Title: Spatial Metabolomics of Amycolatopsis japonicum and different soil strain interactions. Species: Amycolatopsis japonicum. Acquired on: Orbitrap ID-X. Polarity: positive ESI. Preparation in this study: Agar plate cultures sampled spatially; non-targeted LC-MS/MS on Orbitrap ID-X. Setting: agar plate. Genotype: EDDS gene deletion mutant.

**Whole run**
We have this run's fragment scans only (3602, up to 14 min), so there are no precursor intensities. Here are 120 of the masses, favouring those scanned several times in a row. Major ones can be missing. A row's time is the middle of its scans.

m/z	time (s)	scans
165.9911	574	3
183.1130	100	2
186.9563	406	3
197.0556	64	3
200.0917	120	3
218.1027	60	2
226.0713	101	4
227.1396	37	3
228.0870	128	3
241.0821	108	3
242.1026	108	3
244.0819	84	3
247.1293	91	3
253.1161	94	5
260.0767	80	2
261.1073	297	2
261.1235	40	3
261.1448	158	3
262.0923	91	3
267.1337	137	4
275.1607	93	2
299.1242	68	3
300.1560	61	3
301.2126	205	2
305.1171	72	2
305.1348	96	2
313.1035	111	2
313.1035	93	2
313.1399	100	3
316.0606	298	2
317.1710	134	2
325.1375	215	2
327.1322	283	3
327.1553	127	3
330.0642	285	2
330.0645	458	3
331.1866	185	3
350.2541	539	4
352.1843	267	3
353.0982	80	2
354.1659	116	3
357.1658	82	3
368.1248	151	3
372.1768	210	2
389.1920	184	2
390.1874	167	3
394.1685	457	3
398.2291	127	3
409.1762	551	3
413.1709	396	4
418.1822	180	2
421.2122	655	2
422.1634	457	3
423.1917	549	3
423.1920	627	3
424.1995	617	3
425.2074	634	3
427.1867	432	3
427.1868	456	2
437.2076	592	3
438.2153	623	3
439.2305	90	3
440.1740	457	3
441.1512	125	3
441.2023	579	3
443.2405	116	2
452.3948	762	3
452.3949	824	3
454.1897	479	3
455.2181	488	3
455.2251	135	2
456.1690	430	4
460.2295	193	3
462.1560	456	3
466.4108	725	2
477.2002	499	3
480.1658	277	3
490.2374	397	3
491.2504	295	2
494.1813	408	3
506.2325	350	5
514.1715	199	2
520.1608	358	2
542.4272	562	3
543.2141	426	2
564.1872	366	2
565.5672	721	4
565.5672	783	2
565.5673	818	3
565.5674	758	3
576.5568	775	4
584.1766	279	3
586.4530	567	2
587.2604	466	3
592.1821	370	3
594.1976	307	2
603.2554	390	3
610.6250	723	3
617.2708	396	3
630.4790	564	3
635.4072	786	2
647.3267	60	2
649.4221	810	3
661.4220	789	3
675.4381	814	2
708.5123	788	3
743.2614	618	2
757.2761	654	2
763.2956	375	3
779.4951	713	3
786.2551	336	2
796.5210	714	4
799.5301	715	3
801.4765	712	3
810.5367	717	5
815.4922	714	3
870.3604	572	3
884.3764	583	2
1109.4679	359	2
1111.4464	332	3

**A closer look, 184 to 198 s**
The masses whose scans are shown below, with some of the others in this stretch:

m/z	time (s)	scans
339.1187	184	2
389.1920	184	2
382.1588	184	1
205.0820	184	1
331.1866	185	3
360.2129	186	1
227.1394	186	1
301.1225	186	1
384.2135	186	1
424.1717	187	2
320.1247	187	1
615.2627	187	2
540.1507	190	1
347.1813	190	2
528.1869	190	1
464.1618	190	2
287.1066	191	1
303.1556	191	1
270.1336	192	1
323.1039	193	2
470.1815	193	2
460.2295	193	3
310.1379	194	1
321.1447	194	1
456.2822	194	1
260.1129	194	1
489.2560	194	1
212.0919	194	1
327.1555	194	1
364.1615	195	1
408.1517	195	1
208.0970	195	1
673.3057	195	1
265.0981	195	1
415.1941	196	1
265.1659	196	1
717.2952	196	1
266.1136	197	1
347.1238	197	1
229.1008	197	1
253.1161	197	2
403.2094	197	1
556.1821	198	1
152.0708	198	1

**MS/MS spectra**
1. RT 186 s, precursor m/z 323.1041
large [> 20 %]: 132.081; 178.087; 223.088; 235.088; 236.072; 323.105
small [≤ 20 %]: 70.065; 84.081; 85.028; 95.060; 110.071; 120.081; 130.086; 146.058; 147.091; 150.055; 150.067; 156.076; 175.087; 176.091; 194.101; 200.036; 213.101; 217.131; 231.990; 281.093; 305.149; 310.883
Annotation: Best ion formula, uncertain: C13H20N2NaO4S+.
Peak formulas, by exact mass: 70.065: C4H8N+; 84.081: C5H10N+; 85.028: C4H5O2+; 95.060: C5H7N2+; 120.081: C8H10N+; 130.086: C6H12NO2+; 132.081: C9H10N+; 146.058: C7H9NNaO+; 147.091: C9H11N2+; 150.055: C8H8NO2+; 175.087: C10H11N2O+; 176.091: C7H14NO4+; 178.087: C10H12NO2+; 213.101: C13H13N2O+; 217.131: C11H18N2NaO+; 223.088: C9H16N2NaOS+; 235.088: C10H16N2NaOS+ (loss of C3H4O3); 236.072: C10H15NNaO2S+ (loss of C3H5NO2); 281.093: C11H18N2NaO3S+ (loss of C2H2O); 323.105: precursor

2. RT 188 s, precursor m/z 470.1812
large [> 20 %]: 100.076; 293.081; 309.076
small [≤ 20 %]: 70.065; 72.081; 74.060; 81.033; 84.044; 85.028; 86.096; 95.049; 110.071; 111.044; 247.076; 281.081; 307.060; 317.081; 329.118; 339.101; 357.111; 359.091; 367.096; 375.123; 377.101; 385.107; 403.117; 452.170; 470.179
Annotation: The ion is C25H28NO8+.
Peak formulas, by exact mass: 70.065: C4H8N+; 72.081: C4H10N+; 74.060: C3H8NO+; 81.033: C5H5O+; 84.044: C4H6NO+; 85.028: C4H5O2+; 100.076: C5H10NO+; 247.076: C17H11O2+; 293.081: C18H13O4+; 307.060: C18H11O5+; 309.076: C18H13O5+; 357.111: C23H17O4+; 359.091: C22H15O5+; 385.107: C24H17O5+; 403.117: C24H19O6+; 452.170: C25H26NO7+ (loss of H2O); 470.179: precursor

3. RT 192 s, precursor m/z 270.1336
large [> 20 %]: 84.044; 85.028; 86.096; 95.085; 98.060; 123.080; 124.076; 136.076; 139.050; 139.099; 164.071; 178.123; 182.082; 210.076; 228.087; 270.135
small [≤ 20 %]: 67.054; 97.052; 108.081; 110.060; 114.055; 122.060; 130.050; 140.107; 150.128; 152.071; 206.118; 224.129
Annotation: The ion is C13H20NO5+. Likely class: Carboxylic acids and derivatives.
Peak formulas, by exact mass: 67.054: C5H7+; 84.044: C4H6NO+; 85.028: C4H5O2+; 86.096: C5H12N+; 95.085: C7H11+; 98.060: C5H8NO+; 108.081: C7H10N+; 110.060: C6H8NO+; 114.055: C5H8NO2+; 122.060: C7H8NO+; 123.080: C8H11O+; 124.076: C7H10NO+; 130.050: C5H8NO3+; 136.076: C8H10NO+; 140.107: C8H14NO+; 150.128: C10H16N+; 152.071: C8H10NO2+; 164.071: C9H10NO2+; 178.123: C11H16NO+ (loss of C2H4O4); 182.082: C9H12NO3+ (loss of C4H8O2); 206.118: C12H16NO2+ (loss of CH2O2 + H2O); 210.076: C10H12NO4+ (loss of C3H8O); 228.087: C10H14NO5+ (loss of C3H6); 270.135: precursor

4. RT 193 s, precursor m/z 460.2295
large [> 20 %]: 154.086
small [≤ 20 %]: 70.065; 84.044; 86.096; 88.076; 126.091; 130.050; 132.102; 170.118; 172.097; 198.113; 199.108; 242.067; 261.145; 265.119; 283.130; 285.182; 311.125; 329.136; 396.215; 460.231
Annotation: Formula candidates: C20H34N3O9+ 0.68; C18H39NO10P+ 0.26. The first would be C20H33N3O9 as [M+H]+. If C20H34N3O9+: assigned ions: 265.119 C13H17N2O4+, 261.145 C11H21N2O5+, 199.108 C9H15N2O3+, 198.113 C10H16NO3+, 172.097 C8H14NO3+, 170.118 C9H16NO2+, 154.086 C8H12NO2+, 132.102 C6H14NO2+, 126.091 C7H12NO+, 88.076 C4H10NO+, 86.096 C5H12N+. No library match.

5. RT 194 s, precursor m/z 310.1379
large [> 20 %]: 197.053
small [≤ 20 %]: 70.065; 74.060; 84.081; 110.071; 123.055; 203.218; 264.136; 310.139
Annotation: C12H21N3NaO5+; most likely C12H21N3O5 as [M+Na]+. No structure assigned. Another ion of the same compound would help confirm this.
Peak formulas, by exact mass: 70.065: C4H8N+; 74.060: C3H8NO+; 110.071: C5H8N3+; 123.055: C6H7N2O+; 197.053: C6H10N2NaO4+; 310.139: precursor

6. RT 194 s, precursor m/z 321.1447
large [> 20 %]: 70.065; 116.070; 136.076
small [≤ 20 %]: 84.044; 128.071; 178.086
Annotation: C16H21N2O5+; most likely C16H20N2O5 as [M+H]+. No structure assigned. Likely class: Carboxylic acids and derivatives.
Peak formulas, by exact mass: 70.065: C4H8N+; 116.070: C5H10NO2+; 136.076: C8H10NO+; 178.086: C10H12NO2+
Ranked candidates for C16H20N2O5 [M+H]+: 0.20 CC(=O)NC(Cc1ccc(O)cc1)C(=O)N1CCCC1C(=O)O (in silico); 0.80 not listed

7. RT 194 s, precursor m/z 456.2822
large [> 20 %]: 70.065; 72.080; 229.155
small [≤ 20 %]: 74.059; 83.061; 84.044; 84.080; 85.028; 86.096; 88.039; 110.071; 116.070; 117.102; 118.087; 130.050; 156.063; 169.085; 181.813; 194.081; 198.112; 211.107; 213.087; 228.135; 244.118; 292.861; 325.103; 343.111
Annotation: C21H38N5O6+; most likely C21H37N5O6 as [M+H]+. No structure assigned.
Peak formulas, by exact mass: 70.065: C4H8N+; 72.080: C4H10N+; 84.044: C4H6NO+; 86.096: C5H12N+; 110.071: C5H8N3+; 117.102: C5H13N2O+; 130.050: C5H8NO3+; 194.081: C10H12NO3+; 211.107: C10H15N2O3+; 213.087: C9H13N2O4+; 228.135: C10H18N3O3+; 229.155: C11H21N2O3+; 244.118: C11H18NO5+
Ranked candidates for C21H37N5O6 [M+H]+: 0.05 CC(C)CC(NC(=O)C1CCCN1C(=O)C(CCC(N)=O)NC(=O)C(N)C(C)C)C(=O)O (in silico); 0.05 CCC(C)C(NC(=O)C1CCCN1C(=O)C(CCC(N)=O)NC(=O)C(N)C(C)C)C(=O)O (in silico); 0.90 not listed

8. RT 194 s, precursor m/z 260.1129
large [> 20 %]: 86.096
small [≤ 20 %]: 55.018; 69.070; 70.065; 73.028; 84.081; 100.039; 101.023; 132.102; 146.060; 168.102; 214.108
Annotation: C11H18NO6+; most likely C11H17NO6 as [M+H]+. No structure assigned. Likely class: Carboxylic acids and derivatives.
Peak formulas, by exact mass: 55.018: C3H3O+; 69.070: C5H9+; 73.028: C3H5O2+; 84.081: C5H10N+; 86.096: C5H12N+; 100.039: C4H6NO2+; 101.023: C4H5O3+; 132.102: C6H14NO2+; 214.108: C10H16NO4+ (loss of CH2O2)

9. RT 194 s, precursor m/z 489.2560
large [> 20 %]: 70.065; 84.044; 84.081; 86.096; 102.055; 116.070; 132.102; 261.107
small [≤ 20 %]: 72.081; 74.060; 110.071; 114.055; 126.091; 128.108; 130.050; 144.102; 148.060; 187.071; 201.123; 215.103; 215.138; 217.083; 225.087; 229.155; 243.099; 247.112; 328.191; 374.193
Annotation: C21H37N4O9+; most likely C21H36N4O9 as [M+H]+. No structure assigned.
Peak formulas, by exact mass: 70.065: C4H8N+; 72.081: C4H10N+; 74.060: C3H8NO+; 84.044: C4H6NO+; 84.081: C5H10N+; 86.096: C5H12N+; 102.055: C4H8NO2+; 110.071: C5H8N3+; 114.055: C5H8NO2+; 116.070: C5H10NO2+; 126.091: C7H12NO+; 128.108: C7H14NO+; 130.050: C5H8NO3+; 132.102: C6H14NO2+; 144.102: C7H14NO2+; 148.060: C5H10NO4+; 187.071: C7H11N2O4+; 201.123: C9H17N2O3+; 215.103: C9H15N2O4+; 215.138: C10H19N2O3+; 225.087: C10H13N2O4+; 229.155: C11H21N2O3+; 247.112: C18H15O+; 328.191: C20H26NO3+; 374.193: C16H28N3O7+

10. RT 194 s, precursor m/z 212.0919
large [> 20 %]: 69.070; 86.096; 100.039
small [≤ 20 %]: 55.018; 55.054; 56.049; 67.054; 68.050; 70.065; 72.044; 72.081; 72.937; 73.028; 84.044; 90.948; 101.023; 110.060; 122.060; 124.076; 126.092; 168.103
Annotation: The ion is C10H14NO4+.
Peak formulas, by exact mass: 55.018: C3H3O+; 69.070: C5H9+; 70.065: C4H8N+; 72.044: C3H6NO+; 73.028: C3H5O2+; 84.044: C4H6NO+; 100.039: C4H6NO2+; 101.023: C4H5O3+; 122.060: C7H8NO+ (loss of C3H6O3); 124.076: C7H10NO+ (loss of C3H4O3)

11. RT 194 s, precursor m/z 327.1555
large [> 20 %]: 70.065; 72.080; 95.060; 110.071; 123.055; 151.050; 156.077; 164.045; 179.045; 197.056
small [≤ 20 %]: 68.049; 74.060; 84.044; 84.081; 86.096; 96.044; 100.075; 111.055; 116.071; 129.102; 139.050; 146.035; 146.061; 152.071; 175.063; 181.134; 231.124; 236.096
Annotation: C15H23N2O6+; most likely C15H22N2O6 as [M+H]+. No structure assigned.
Peak formulas, by exact mass: 68.049: C4H6N+; 70.065: C4H8N+; 72.080: C4H10N+; 74.060: C3H8NO+; 84.044: C4H6NO+; 84.081: C5H10N+; 86.096: C5H12N+; 95.060: C5H7N2+; 100.075: C5H10NO+; 111.055: C5H7N2O+; 116.071: C5H10NO2+; 123.055: C6H7N2O+; 129.102: C6H13N2O+; 139.050: C6H7N2O2+; 151.050: C7H7N2O2+; 179.045: C8H7N2O3+; 181.134: C10H17N2O+; 197.056: C8H9N2O4+
Ranked candidates for C15H22N2O6 [M+H]+: 0.49 Nipradilol, CC(C)NCC(O)COc1cccc2c1OCC(O[N+](=O)[O-])C2; 0.05 CCOC(=O)CNC(=O)Cn1ccc(O)c1C(=O)OC(C)(C)C; 0.46 not listed

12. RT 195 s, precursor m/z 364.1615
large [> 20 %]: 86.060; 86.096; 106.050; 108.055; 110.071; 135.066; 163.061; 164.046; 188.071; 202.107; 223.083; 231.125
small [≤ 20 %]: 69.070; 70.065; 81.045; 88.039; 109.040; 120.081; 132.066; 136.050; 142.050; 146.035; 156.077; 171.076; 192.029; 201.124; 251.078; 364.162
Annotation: Precursor loses C6H10O5 to 202.107. By mass alone: 171.076 C7H11N2O3+, 142.050 C6H8NO3+, 135.066 C6H7N4+, 132.066 C5H10NO3+, 120.081 C8H10N+, 110.071 C5H8N3+, 109.040 C5H5N2O+, 108.055 C5H6N3+, 106.050 C3H8NO3+, 88.039 C3H6NO2+, 86.096 C5H12N+, 86.060 C4H8NO+, 81.045 C4H5N2+, 70.065 C4H8N+, 69.070 C5H9+. Formula candidates: C16H22N5O5+ 0.48. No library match.

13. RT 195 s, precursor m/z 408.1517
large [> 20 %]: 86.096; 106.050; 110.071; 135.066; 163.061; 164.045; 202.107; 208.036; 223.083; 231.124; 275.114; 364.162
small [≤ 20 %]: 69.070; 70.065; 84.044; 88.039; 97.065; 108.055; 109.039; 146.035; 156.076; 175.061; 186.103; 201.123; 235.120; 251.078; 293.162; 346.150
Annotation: Precursor loses CO2 to 364.162. By mass alone: 156.076 C6H10N3O2+, 135.066 C6H7N4+, 110.071 C5H8N3+, 109.039 C5H5N2O+, 108.055 C5H6N3+, 106.050 C3H8NO3+, 97.065 C6H9O+, 88.039 C3H6NO2+, 86.096 C5H12N+, 84.044 C4H6NO+, 70.065 C4H8N+, 69.070 C5H9+. Formula candidates: C17H22N5O7+ 0.41. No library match.

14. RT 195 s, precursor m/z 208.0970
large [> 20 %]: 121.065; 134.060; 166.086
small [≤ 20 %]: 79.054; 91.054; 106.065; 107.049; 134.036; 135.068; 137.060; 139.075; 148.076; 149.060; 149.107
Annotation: The ion is C11H14NO3+.
Peak formulas, by exact mass: 106.065: C7H8N+; 107.049: C7H7O+; 121.065: C8H9O+ (loss of C3H5NO2); 134.060: C8H8NO+ (loss of C3H6O2); 137.060: C8H9O2+ (loss of C3H5NO); 149.060: C9H9O2+ (loss of C2H5NO); 166.086: C9H12NO2+ (loss of C2H2O)

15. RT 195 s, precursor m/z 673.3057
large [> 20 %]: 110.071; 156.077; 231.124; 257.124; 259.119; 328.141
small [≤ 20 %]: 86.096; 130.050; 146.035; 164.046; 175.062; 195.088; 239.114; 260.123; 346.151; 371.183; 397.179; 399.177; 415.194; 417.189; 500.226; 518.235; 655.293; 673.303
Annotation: By mass alone: 156.077 C6H10N3O2+, 110.071 C5H8N3+. Formula candidates: C28H45N6O13+ 0.09. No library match.

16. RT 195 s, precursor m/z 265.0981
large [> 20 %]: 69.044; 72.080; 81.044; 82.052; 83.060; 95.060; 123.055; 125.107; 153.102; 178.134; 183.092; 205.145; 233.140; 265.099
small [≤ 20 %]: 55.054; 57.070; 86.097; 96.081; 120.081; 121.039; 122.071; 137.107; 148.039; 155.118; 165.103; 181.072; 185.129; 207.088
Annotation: C11H18N2NaO2S+; most likely C11H18N2O2S as [M+Na]+. No structure assigned. Another ion of the same compound would help confirm this.
Peak formulas, by exact mass: 55.054: C4H7+; 57.070: C4H9+; 69.044: C3H5N2+; 72.080: C4H10N+; 81.044: C4H5N2+; 83.060: C4H7N2+; 86.097: C5H12N+; 95.060: C5H7N2+; 96.081: C6H10N+; 120.081: C8H10N+; 121.039: C6H5N2O+; 123.055: C6H7N2O+; 125.107: C7H13N2+; 137.107: C8H13N2+; 153.102: C8H13N2O+; 155.118: C8H15N2O+; 165.103: C9H13N2O+ (loss of C2H5NaOS); 183.092: C7H16N2NaS+ (loss of C4H2O2); 185.129: C9H17N2O2+ (loss of C2HNaS); 265.099: precursor

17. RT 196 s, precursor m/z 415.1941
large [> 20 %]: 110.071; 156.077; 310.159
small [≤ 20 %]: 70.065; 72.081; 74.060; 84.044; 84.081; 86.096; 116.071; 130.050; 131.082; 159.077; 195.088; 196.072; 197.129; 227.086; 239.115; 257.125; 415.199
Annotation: C16H27N6O7+; most likely C16H26N6O7 as [M+H]+. No structure assigned. Likely class: Polypeptides.
Peak formulas, by exact mass: 70.065: C4H8N+; 74.060: C3H8NO+; 84.081: C5H10N+; 86.096: C5H12N+; 110.071: C5H8N3+; 131.082: C5H11N2O2+; 156.077: C6H10N3O2+; 159.077: C6H11N2O3+; 196.072: C8H10N3O3+; 239.115: C10H15N4O3+; 257.125: C10H17N4O4+
Ranked candidates for C16H26N6O7 [M+H]+: 0.16 CC(NC(=O)C(N)CO)C(=O)NC(C(=O)NC(Cc1cnc[nH]1)C(=O)O)C(C)O (in silico); 0.84 not listed

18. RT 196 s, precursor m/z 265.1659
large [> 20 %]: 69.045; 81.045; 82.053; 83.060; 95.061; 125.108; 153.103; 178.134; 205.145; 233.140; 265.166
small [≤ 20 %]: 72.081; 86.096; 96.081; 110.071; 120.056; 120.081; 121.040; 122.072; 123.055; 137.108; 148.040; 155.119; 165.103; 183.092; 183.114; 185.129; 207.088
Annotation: Precursor loses CH4O to 233.140, C2H4O2 to 205.145. Formula candidates: C13H21N4O2+ 0.68. The first would be C13H20N4O2 as [M+H]+. If C13H21N4O2+: peaks explained: 233.140 C12H17N4O+, 207.088 C9H11N4O2+, 205.145 C11H17N4+, 185.129 C9H17N2O2+, 183.092 C12H11N2+, 178.134 C10H16N3+, 165.103 C9H13N2O+, 155.119 C8H15N2O+, 153.103 C8H13N2O+, 148.040 C8H6NO2+, 137.108 C8H13N2+, 125.108 C7H13N2+, 123.055 C6H7N2O+, 122.072 C6H8N3+, 121.040 C6H5N2O+, 120.081 C8H10N+, 120.056 C6H6N3+, 110.071 C5H8N3+, 96.081 C6H10N+, 95.061 C5H7N2+, 86.096 C5H12N+, 83.060 C4H7N2+, 81.045 C4H5N2+, 72.081 C4H10N+, 69.045 C3H5N2+. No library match.

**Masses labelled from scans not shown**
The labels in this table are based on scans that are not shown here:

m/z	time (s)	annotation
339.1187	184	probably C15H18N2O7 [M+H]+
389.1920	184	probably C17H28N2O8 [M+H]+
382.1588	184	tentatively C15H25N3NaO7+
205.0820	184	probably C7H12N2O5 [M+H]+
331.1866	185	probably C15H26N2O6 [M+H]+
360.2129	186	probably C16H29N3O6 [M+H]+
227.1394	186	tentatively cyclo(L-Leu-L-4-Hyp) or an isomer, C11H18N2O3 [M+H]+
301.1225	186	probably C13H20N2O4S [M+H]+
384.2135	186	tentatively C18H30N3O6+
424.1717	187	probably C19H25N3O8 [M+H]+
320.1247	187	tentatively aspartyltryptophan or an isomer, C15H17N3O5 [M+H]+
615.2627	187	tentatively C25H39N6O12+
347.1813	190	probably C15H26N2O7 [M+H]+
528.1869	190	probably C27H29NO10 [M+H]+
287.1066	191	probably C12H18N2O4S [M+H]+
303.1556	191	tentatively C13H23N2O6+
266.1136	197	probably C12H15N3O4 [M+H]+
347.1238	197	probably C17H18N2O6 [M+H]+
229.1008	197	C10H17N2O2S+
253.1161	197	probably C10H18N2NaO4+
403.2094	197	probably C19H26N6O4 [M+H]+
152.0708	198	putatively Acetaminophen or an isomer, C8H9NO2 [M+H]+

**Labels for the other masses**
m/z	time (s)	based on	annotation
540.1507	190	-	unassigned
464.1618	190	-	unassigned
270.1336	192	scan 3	C13H20NO5+
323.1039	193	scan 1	tentatively C13H20N2NaO4S+
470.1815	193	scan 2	C25H28NO8+
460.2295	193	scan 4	unassigned
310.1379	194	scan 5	probably C12H21N3O5 [M+Na]+
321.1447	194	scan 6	probably C16H20N2O5 [M+H]+
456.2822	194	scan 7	probably C21H37N5O6 [M+H]+
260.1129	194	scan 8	probably C11H17NO6 [M+H]+
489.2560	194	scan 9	probably C21H36N4O9 [M+H]+
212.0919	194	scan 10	C10H14NO4+
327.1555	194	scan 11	probably C15H22N2O6 [M+H]+
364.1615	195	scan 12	unassigned
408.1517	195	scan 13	unassigned
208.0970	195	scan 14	C11H14NO3+
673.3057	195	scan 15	unassigned
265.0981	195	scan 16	probably C11H18N2O2S [M+Na]+
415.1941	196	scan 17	probably C16H26N6O7 [M+H]+
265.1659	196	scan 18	unassigned
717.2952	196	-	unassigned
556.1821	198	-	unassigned